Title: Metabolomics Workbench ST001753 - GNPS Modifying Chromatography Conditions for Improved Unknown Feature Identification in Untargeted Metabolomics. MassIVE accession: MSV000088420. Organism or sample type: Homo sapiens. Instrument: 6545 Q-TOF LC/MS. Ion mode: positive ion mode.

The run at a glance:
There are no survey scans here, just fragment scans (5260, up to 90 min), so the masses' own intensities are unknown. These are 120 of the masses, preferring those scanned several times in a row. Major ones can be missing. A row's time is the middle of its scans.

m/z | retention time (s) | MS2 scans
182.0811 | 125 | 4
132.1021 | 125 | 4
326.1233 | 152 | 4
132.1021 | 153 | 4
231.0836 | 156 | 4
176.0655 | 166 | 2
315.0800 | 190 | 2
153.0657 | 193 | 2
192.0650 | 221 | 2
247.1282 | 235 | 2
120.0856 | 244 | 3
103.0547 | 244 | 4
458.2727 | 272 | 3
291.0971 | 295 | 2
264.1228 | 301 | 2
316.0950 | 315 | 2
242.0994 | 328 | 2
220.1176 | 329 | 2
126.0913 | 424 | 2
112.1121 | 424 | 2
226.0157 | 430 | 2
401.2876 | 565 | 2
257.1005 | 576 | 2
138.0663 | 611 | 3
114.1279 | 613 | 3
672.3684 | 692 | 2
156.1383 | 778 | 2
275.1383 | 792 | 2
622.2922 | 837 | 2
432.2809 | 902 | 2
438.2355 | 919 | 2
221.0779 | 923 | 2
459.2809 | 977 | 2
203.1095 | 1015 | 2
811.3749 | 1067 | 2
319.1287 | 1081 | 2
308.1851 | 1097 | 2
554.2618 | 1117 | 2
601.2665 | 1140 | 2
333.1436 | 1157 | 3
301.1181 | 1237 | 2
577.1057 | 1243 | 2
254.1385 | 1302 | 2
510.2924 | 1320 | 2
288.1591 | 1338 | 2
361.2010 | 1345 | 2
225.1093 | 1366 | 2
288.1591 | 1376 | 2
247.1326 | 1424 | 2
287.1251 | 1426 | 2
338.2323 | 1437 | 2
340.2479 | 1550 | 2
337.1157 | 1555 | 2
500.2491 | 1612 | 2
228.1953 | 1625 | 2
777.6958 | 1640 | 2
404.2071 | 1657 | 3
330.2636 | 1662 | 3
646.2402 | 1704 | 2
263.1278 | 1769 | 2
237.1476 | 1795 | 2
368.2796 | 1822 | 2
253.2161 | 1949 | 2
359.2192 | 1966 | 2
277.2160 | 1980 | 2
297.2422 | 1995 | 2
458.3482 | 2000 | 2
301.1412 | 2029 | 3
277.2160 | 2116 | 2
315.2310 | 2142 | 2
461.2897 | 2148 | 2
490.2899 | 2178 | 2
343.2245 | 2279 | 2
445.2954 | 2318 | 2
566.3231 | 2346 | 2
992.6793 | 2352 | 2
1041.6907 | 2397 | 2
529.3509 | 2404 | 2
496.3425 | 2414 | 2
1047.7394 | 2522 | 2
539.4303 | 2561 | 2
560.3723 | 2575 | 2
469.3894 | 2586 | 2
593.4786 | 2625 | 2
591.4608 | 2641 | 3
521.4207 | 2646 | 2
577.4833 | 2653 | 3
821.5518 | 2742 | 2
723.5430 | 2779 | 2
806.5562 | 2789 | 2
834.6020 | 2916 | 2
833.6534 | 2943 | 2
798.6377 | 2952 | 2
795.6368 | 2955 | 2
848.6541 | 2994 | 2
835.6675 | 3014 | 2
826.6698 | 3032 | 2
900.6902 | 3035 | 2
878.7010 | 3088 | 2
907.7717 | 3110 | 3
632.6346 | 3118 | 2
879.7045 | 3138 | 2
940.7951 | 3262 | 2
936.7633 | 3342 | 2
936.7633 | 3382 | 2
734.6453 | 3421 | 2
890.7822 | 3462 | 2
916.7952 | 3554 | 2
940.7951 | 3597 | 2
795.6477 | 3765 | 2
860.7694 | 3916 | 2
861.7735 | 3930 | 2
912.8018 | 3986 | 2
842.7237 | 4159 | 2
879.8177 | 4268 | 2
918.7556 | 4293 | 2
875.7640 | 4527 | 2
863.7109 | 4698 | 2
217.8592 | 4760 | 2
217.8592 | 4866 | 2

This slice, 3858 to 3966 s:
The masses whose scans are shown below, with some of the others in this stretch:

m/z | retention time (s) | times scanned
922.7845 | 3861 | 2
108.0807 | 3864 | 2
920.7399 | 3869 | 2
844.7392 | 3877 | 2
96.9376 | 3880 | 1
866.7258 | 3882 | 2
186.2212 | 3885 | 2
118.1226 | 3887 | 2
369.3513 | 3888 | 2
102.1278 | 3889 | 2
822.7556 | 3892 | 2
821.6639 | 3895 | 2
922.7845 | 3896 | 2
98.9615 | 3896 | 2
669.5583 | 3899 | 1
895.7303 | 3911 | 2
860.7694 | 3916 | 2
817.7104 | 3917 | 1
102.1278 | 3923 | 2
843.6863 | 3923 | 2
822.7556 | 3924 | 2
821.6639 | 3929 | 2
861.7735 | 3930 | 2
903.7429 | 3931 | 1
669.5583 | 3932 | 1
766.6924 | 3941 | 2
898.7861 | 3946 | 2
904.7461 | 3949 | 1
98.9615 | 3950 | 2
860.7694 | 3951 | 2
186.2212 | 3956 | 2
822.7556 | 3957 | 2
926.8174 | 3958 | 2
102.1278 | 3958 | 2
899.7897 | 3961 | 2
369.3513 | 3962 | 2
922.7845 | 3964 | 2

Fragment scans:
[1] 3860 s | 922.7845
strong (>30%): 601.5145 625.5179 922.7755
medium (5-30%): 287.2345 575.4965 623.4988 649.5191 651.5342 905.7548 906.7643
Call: Level 3: TG 56:7 | C59H100O6 | [M+NH4]+.
Assigned peaks: 922.7755 = C59H104NO6+ (precursor); 906.7643 = C59H102O6+•; 905.7548 = C59H101O6+ loss of NH3; 651.5342 = C43H71O4+; 649.5191 = C43H69O4+; 625.5179 = C41H69O4+; 623.4988 = C41H67O4+

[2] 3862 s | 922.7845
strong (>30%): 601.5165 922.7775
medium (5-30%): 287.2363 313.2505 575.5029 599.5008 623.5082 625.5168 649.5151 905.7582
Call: Precursor ion composition C59H104NO6+; no structure assigned.
Assigned peaks: 922.7775 = C59H104NO6+ (precursor); 905.7582 = C59H101O6+ loss of NH3; 649.5151 = C43H69O4+; 625.5168 = C41H69O4+; 623.5082 = C37H69NO6+•; 601.5165 = C39H69O4+; 599.5008 = C39H67O4+; 575.5029 = C37H67O4+; 313.2505 = C22H33O+; 287.2363 = C20H31O+

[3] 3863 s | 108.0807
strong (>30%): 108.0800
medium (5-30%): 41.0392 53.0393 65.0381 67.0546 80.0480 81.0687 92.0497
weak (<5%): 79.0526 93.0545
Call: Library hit: 2,6-Dimethylpyridine; C7H9N; [M+H]+; Cc1cccc(C)n1. The isomer 3,5-Dimethylpyridine (Cc1cncc(C)c1) fits about as well. (Organoheterocyclic compounds > Pyridines and derivatives).
Assigned peaks: 108.0800 = C7H10N+ (precursor); 92.0497 = C6H6N+ loss of CH4; 67.0546 = C5H7+ loss of C2H3N; 65.0381 = C5H5+ loss of C2H5N; 41.0392 = C3H5+ loss of C4H5N

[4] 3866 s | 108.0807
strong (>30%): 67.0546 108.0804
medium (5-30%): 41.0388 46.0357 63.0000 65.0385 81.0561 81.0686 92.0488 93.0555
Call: Composition C7H10N+; not identified further.
Assigned peaks: 108.0804 = C7H10N+ (precursor); 92.0488 = C6H6N+ loss of CH4; 67.0546 = C5H7+ loss of C2H3N; 65.0385 = C5H5+ loss of C2H5N; 41.0388 = C3H5+ loss of C4H5N

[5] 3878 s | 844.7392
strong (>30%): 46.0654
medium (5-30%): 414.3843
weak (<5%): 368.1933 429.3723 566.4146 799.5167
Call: Ion formula probably C53H98NO6+.

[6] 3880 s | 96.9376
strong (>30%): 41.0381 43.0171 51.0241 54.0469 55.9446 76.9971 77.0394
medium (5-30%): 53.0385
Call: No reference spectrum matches. No confident formula.

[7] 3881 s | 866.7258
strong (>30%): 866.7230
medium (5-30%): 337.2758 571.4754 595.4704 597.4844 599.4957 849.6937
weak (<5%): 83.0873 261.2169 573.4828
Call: Composition C55H96NO6+; not identified further.

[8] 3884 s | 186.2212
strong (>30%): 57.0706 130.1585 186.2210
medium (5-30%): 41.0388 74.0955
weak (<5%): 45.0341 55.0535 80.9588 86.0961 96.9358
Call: Composition C12H28N+; not identified further. Likely class: Organonitrogen compounds.
Assigned peaks: 186.2210 = C12H28N+ (precursor); 130.1585 = C8H20N+ loss of C4H8; 86.0961 = C5H12N+ loss of C7H16; 74.0955 = C4H12N+ loss of C8H16; 57.0706 = C4H9+ loss of C8H19N; 55.0535 = C4H7+; 41.0388 = C3H5+

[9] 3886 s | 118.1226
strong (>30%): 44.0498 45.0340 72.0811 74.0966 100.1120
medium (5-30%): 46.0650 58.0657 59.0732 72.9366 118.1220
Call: Putatively N,N-Diethylethanolamine (C6H15NO, [M+H]+): C(C)N(CC)CCO. (Organic nitrogen compounds > Organonitrogen compounds).
Assigned peaks: 118.1220 = C6H16NO+ (precursor); 100.1120 = C6H14N+ loss of H2O; 74.0966 = C4H12N+ loss of C2H4O; 72.0811 = C4H10N+ loss of C2H6O; 58.0657 = C3H8N+ loss of C3H8O; 46.0650 = C2H8N+ loss of C4H8O; 45.0340 = C2H5O+ loss of C4H11N; 44.0498 = C2H6N+ loss of C4H10O

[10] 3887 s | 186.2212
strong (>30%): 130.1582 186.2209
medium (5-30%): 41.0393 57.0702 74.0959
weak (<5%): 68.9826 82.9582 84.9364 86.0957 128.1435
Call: Composition C12H28N+; not identified further. Likely class: Organonitrogen compounds.
Assigned peaks: 186.2209 = C12H28N+ (precursor); 130.1582 = C8H20N+ loss of C4H8; 128.1435 = C8H18N+ loss of C4H10; 86.0957 = C5H12N+ loss of C7H16; 74.0959 = C4H12N+ loss of C8H16; 57.0702 = C4H9+ loss of C8H19N; 41.0393 = C3H5+

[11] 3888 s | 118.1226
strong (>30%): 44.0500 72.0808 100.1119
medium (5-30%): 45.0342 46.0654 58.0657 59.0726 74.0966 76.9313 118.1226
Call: Level 2: N,N-Diethylethanolamine | C6H15NO | [M+H]+ | CCN(CC)CCO Isomers are not excluded.
Assigned peaks: 118.1226 = C6H16NO+ (precursor); 100.1119 = C6H14N+ loss of H2O; 74.0966 = C4H12N+ loss of C2H4O; 72.0808 = C4H10N+ loss of C2H6O; 58.0657 = C3H8N+ loss of C3H8O; 46.0654 = C2H8N+ loss of C4H8O; 45.0342 = C2H5O+ loss of C4H11N; 44.0500 = C2H6N+ loss of C4H10O

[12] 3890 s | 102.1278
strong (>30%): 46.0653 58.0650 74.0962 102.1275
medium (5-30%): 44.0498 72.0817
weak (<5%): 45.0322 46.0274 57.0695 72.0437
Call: Tentatively Triethylamine, CCN(CC)CC or a related isomer (C6H15N, [M+H]+). Likely class: Organonitrogen compounds.
Assigned peaks: 102.1275 = C6H16N+ (precursor); 74.0962 = C4H12N+ loss of C2H4; 58.0650 = C3H8N+ loss of C3H8; 57.0695 = C4H9+ loss of C2H7N; 46.0653 = C2H8N+ loss of C4H8; 44.0498 = C2H6N+ loss of C4H10
Chance of each structure for C6H15N [M+H]+: Triethylamine, CCN(CC)CC, p=0.47; none of these, p=0.53

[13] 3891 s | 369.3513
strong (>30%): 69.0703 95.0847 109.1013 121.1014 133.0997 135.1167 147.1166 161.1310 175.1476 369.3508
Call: Composition C27H45+; not identified further.
Assigned peaks: 369.3508 = C27H45+ (precursor); 175.1476 = C13H19+ loss of C14H26; 147.1166 = C11H15+; 135.1167 = C10H15+; 121.1014 = C9H13+; 109.1013 = C8H13+; 95.0847 = C7H11+; 69.0703 = C5H9+

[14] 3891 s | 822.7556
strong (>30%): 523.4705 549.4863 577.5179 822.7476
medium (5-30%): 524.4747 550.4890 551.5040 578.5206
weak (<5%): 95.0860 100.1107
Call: [M+NH4]+ of TG 48:1, C51H96O6 (rule-based lipid annotation).
Assigned peaks: 822.7476 = C51H100NO6+ (precursor); 577.5179 = C37H69O4+; 551.5040 = C35H67O4+; 549.4863 = C35H65O4+; 523.4705 = C33H63O4+

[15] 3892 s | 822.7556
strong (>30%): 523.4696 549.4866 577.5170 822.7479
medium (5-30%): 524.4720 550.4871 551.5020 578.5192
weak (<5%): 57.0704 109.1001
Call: Lipid: TG 48:1 (C51H96O6, [M+NH4]+). Only the total of carbons and double bonds is known.
Assigned peaks: 822.7479 = C51H100NO6+ (precursor); 577.5170 = C37H69O4+; 551.5020 = C35H67O4+; 549.4866 = C35H65O4+; 523.4696 = C33H63O4+

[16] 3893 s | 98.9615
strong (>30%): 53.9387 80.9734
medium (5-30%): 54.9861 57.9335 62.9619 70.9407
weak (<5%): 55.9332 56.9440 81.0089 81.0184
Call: Likely inorganic or metal-containing ion.

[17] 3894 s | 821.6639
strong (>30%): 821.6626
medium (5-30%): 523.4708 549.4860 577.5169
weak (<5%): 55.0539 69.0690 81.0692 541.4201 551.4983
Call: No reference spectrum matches. No confident formula. Fragments with one fitting formula: 81.0692 C6H9+, 69.0690 C5H9+, 55.0539 C4H7+.

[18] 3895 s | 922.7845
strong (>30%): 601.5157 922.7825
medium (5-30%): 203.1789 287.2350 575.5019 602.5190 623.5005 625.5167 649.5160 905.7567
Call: Level 3: TG 56:7 | C59H100O6 | [M+NH4]+. Only the total of carbons and double bonds is known.
Assigned peaks: 922.7825 = C59H104NO6+ (precursor); 905.7567 = C59H101O6+ loss of NH3; 649.5160 = C43H69O4+; 625.5167 = C41H69O4+; 623.5005 = C41H67O4+; 601.5157 = C39H69O4+; 575.5019 = C37H67O4+; 287.2350 = C20H31O+; 203.1789 = C15H23+

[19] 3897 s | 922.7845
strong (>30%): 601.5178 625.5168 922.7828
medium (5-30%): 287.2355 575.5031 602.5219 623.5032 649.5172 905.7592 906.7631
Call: Lipid: TG 56:7 (C59H100O6, [M+NH4]+).
Assigned peaks: 922.7828 = C59H104NO6+ (precursor); 905.7592 = C59H101O6+ loss of NH3; 649.5172 = C43H69O4+; 625.5168 = C41H69O4+; 623.5032 = C41H67O4+; 601.5178 = C39H69O4+; 575.5031 = C37H67O4+; 287.2355 = C20H31O+

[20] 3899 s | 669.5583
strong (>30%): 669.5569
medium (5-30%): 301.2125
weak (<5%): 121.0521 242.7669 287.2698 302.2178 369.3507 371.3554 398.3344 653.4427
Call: Probably CE 18:3, C45H74O2, as [M+Na]+.
Assigned peaks: 669.5569 = C45H74NaO2+ (precursor); 369.3507 = C27H45+; 301.2125 = C18H30NaO2+

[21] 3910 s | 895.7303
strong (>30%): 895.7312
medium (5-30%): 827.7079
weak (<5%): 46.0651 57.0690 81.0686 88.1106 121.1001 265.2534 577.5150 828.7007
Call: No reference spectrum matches. No confident formula. Fragments with one fitting formula: 57.0690 C4H9+, 46.0651 C2H8N+.

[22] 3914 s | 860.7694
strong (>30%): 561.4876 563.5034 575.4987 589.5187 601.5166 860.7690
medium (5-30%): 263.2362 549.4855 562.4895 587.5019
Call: Lipid: TG 51:3 (C54H98O6, [M+NH4]+).
Assigned peaks: 860.7690 = C54H102NO6+ (precursor); 601.5166 = C39H69O4+; 589.5187 = C38H69O4+; 587.5019 = C38H67O4+; 563.5034 = C36H67O4+; 561.4876 = C36H65O4+; 549.4855 = C35H65O4+; 263.2362 = C18H31O+

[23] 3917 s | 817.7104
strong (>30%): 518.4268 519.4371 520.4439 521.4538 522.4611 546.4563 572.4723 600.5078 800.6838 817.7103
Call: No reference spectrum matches. No confident formula. Precursor loses NH3 to 800.6838.

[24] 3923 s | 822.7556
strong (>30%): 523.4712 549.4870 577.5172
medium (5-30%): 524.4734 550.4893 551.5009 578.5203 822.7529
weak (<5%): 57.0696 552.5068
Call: [M+NH4]+ of TG 48:1, C51H96O6 (rule-based lipid annotation).
Assigned peaks: 822.7529 = C51H100NO6+ (precursor); 577.5172 = C37H69O4+; 551.5009 = C35H67O4+; 549.4870 = C35H65O4+; 523.4712 = C33H63O4+

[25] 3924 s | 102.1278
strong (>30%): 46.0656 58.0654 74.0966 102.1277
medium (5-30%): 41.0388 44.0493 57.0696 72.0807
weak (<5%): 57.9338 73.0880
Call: Tentatively Triethylamine, CCN(CC)CC or a related isomer (C6H15N, [M+H]+). Likely class: Organonitrogen compounds.
Assigned peaks: 102.1277 = C6H16N+ (precursor); 74.0966 = C4H12N+ loss of C2H4; 72.0807 = C4H10N+ loss of C2H6; 58.0654 = C3H8N+ loss of C3H8; 57.0696 = C4H9+ loss of C2H7N; 46.0656 = C2H8N+ loss of C4H8; 44.0493 = C2H6N+ loss of C4H10; 41.0388 = C3H5+
Chance of each structure for C6H15N [M+H]+: Triethylamine, CCN(CC)CC, p=0.48; none of these, p=0.52

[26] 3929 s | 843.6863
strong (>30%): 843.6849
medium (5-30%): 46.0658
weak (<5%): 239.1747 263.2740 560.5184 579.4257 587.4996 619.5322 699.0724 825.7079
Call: Comes out with scan 24, and the two masses fit one molecule, C51H96O6, as [M+NH4]+ there and [M+K]+ here. So this ion is probably C51H96KO6+.

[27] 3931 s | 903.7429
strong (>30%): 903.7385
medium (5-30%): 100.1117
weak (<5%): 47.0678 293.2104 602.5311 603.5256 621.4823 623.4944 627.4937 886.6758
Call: Composition C57H100NaO6+; not identified further. This ion alone may not settle the call.

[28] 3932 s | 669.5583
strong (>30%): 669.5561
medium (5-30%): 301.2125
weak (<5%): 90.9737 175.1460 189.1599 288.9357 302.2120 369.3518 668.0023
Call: Tentatively the lipid CE 18:3 (C45H74O2, [M+Na]+).
Assigned peaks: 669.5561 = C45H74NaO2+ (precursor); 369.3518 = C27H45+; 301.2125 = C18H30NaO2+

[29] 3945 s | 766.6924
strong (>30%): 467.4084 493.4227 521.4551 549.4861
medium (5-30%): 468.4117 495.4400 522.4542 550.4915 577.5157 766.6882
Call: [M+NH4]+ of TG 44:1, C47H88O6 (rule-based lipid annotation).
Assigned peaks: 766.6882 = C47H92NO6+ (precursor); 577.5157 = C37H69O4+ loss of C10H23NO2; 549.4861 = C35H65O4+; 521.4551 = C33H61O4+; 495.4400 = C31H59O4+; 493.4227 = C31H57O4+; 467.4084 = C29H55O4+

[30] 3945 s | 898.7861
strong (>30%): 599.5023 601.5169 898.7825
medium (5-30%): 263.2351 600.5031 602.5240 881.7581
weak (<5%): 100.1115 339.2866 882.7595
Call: triacylglycerol; TG 54:5; C57H100O6; [M+NH4]+. Only the total of carbons and double bonds is known.
Assigned peaks: 898.7825 = C57H104NO6+ (precursor); 881.7581 = C57H101O6+ loss of NH3; 602.5240 = C39H70O4+•; 601.5169 = C39H69O4+; 599.5023 = C39H67O4+; 263.2351 = C18H31O+

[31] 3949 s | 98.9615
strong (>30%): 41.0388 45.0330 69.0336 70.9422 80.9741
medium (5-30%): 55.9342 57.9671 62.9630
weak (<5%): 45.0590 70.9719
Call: Likely inorganic or metal-containing ion.

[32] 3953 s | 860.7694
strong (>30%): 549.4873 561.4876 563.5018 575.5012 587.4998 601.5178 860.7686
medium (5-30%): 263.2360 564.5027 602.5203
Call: Lipid: TG 51:3 (C54H98O6, [M+NH4]+).
Assigned peaks: 860.7686 = C54H102NO6+ (precursor); 601.5178 = C39H69O4+; 587.4998 = C38H67O4+; 575.5012 = C37H67O4+; 563.5018 = C36H67O4+; 561.4876 = C36H65O4+; 549.4873 = C35H65O4+; 263.2360 = C18H31O+

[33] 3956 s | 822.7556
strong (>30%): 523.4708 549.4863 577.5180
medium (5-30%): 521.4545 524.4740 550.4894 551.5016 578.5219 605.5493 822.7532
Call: triacylglycerol; TG 48:1; C51H96O6; [M+NH4]+. Sum composition; the individual chains are not resolved.
Assigned peaks: 822.7532 = C51H100NO6+ (precursor); 605.5493 = C39H73O4+; 577.5180 = C37H69O4+; 551.5016 = C35H67O4+; 549.4863 = C35H65O4+; 523.4708 = C33H63O4+; 521.4545 = C33H61O4+

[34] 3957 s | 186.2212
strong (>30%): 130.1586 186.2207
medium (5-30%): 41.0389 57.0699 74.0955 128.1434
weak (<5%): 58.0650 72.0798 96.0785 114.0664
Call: Composition C12H28N+; not identified further. Likely class: Organonitrogen compounds.
Assigned peaks: 186.2207 = C12H28N+ (precursor); 130.1586 = C8H20N+ loss of C4H8; 128.1434 = C8H18N+ loss of C4H10; 74.0955 = C4H12N+ loss of C8H16; 72.0798 = C4H10N+ loss of C8H18; 58.0650 = C3H8N+ loss of C9H20; 57.0699 = C4H9+ loss of C8H19N; 41.0389 = C3H5+

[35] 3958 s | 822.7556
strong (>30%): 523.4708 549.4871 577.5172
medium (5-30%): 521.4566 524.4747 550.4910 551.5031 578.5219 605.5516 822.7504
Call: Level 3: TG 48:1 | C51H96O6 | [M+NH4]+.
Assigned peaks: 822.7504 = C51H100NO6+ (precursor); 605.5516 = C39H73O4+; 577.5172 = C37H69O4+; 551.5031 = C35H67O4+; 549.4871 = C35H65O4+; 523.4708 = C33H63O4+; 521.4566 = C33H61O4+

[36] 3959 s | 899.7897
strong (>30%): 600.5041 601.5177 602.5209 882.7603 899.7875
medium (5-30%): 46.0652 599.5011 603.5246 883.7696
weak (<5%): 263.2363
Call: Ion formula probably C57H104NO6+. What was isolated is the M+1 isotope of that ion.

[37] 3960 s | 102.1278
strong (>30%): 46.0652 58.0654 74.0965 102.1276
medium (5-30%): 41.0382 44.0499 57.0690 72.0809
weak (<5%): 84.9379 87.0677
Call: Tentatively Triethylamine, CCN(CC)CC or a related isomer (C6H15N, [M+H]+). Likely class: Organonitrogen compounds.
Assigned peaks: 102.1276 = C6H16N+ (precursor); 74.0965 = C4H12N+ loss of C2H4; 72.0809 = C4H10N+ loss of C2H6; 58.0654 = C3H8N+ loss of C3H8; 57.0690 = C4H9+ loss of C2H7N; 46.0652 = C2H8N+ loss of C4H8; 44.0499 = C2H6N+ loss of C4H10; 41.0382 = C3H5+
Chance of each structure for C6H15N [M+H]+: Triethylamine, CCN(CC)CC, p=0.47; none of these, p=0.53

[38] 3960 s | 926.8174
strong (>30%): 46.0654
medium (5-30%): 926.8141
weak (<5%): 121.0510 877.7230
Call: Ion formula probably C59H108NO6+.

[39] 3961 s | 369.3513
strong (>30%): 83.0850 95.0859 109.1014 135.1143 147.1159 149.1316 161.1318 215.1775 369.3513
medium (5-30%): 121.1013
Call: Composition C27H45+; not identified further. Likely class: Steroids and steroid derivatives.
Assigned peaks: 369.3513 = C27H45+ (precursor); 161.1318 = C12H17+; 149.1316 = C11H17+; 147.1159 = C11H15+; 121.1013 = C9H13+; 109.1014 = C8H13+; 95.0859 = C7H11+; 83.0850 = C6H11+

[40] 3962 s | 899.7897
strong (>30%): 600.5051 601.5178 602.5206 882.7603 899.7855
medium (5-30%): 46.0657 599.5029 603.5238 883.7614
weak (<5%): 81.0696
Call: Ion formula probably C57H104NO6+. What was isolated is the M+1 isotope of that ion.

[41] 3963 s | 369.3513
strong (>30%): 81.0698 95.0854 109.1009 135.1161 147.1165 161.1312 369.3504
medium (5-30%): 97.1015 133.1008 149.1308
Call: Tentatively 5-beta-cholestan-3-beta,6-beta-diol, CC(C)CCCC(C)C1CCC2C3CC(O)C4CC(O)CCC4(C)C3CCC12C or a related isomer (C27H48O2, [M+H-2H2O]+). Likely class: Steroids and steroid derivatives.
Assigned peaks: 369.3504 = C27H45+ (precursor); 161.1312 = C12H17+; 147.1165 = C11H15+; 135.1161 = C10H15+; 133.1008 = C10H13+; 109.1009 = C8H13+; 97.1015 = C7H13+; 95.0854 = C7H11+; 81.0698 = C6H9+

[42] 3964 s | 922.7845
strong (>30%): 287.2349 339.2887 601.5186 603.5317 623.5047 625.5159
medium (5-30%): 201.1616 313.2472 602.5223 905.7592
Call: [M+NH4]+ of TG 56:7, C59H100O6 (rule-based lipid annotation).
Assigned peaks: 905.7592 = C59H101O6+ loss of NH3; 625.5159 = C41H69O4+; 623.5047 = C41H67O4+; 603.5317 = C39H71O4+; 601.5186 = C39H69O4+; 339.2887 = C21H39O3+; 287.2349 = C20H31O+

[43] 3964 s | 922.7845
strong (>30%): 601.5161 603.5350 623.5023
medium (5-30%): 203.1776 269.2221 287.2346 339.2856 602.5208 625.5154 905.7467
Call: Composition C59H104NO6+; not identified further. Likely class: Glycerolipids.
Assigned peaks: 625.5154 = C41H69O4+; 623.5023 = C41H67O4+; 603.5350 = C39H71O4+; 601.5161 = C39H69O4+

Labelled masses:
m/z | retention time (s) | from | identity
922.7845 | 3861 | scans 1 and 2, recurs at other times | TG 56:7, C59H100O6 [M+NH4]+ (perhaps background, or a peak's tail)
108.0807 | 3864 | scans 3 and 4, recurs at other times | putatively 2,6-Dimethylpyridine or an isomer, C7H9N [M+H]+, usually a lab contaminant (perhaps background, or a peak's tail)
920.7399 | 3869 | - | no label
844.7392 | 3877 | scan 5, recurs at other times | tentatively C53H98NO6+ (perhaps background, or a peak's tail)
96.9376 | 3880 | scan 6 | no label
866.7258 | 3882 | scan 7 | probably C55H96NO6+
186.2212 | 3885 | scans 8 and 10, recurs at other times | C12H28N+ (perhaps background, or a peak's tail)
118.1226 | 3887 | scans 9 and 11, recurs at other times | putatively N,N-Diethylethanolamine, C6H15NO [M+H]+, usually a lab contaminant (perhaps background, or a peak's tail)
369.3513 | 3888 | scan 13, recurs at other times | C27H45+ (perhaps background, or a peak's tail)
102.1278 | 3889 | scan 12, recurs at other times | tentatively Triethylamine or an isomer, C6H15N [M+H]+, usually a lab contaminant (perhaps background, or a peak's tail)
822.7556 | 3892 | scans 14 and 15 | TG 48:1, C51H96O6 [M+NH4]+
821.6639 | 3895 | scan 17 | no label
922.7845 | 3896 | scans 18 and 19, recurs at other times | TG 56:7, C59H100O6 [M+NH4]+ (perhaps background, or a peak's tail)
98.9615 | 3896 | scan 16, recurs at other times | probably an inorganic or metal-containing ion (perhaps background, or a peak's tail)
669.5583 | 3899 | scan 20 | likely CE 18:3, C45H74O2 [M+Na]+
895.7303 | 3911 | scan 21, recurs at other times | no label (perhaps background, or a peak's tail)
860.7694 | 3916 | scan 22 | TG 51:3, C54H98O6 [M+NH4]+
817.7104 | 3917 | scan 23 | no label
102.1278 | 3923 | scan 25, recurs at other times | tentatively Triethylamine or an isomer, C6H15N [M+H]+, usually a lab contaminant (perhaps background, or a peak's tail)
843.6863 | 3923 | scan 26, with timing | probably [M+K]+ of the molecule that gives 822.7556 (TG 48:1)
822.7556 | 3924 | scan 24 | TG 48:1, C51H96O6 [M+NH4]+
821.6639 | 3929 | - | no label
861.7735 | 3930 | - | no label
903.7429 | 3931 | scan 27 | probably C57H100NaO6+
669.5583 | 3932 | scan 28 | tentatively CE 18:3, C45H74O2 [M+Na]+
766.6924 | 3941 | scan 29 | TG 44:1, C47H88O6 [M+NH4]+
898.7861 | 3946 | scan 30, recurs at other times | TG 54:5, C57H100O6 [M+NH4]+ (perhaps background, or a peak's tail)
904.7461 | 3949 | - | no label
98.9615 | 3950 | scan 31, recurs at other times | probably an inorganic or metal-containing ion (perhaps background, or a peak's tail)
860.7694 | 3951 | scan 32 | TG 51:3, C54H98O6 [M+NH4]+
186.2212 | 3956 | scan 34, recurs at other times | C12H28N+ (perhaps background, or a peak's tail)
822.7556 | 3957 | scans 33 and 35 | TG 48:1, C51H96O6 [M+NH4]+
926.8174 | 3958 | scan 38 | tentatively C59H108NO6+
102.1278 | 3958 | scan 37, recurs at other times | tentatively Triethylamine or an isomer, C6H15N [M+H]+, usually a lab contaminant (perhaps background, or a peak's tail)
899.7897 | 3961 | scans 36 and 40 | perhaps an isotope peak of C57H104NO6+
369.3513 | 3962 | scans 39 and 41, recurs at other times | tentatively 5-beta-cholestan-3-beta,6-beta-diol or an isomer, C27H48O2 [M+H-2H2O]+ (perhaps background, or a peak's tail)
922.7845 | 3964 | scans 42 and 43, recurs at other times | TG 56:7, C59H100O6 [M+NH4]+ (perhaps background, or a peak's tail)

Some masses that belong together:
- At 3924 s, 2 masses probably come from one molecule, TG 48:1 (C51H96O6): 822.7556 [M+NH4]+ and 843.6863 [M+K]+.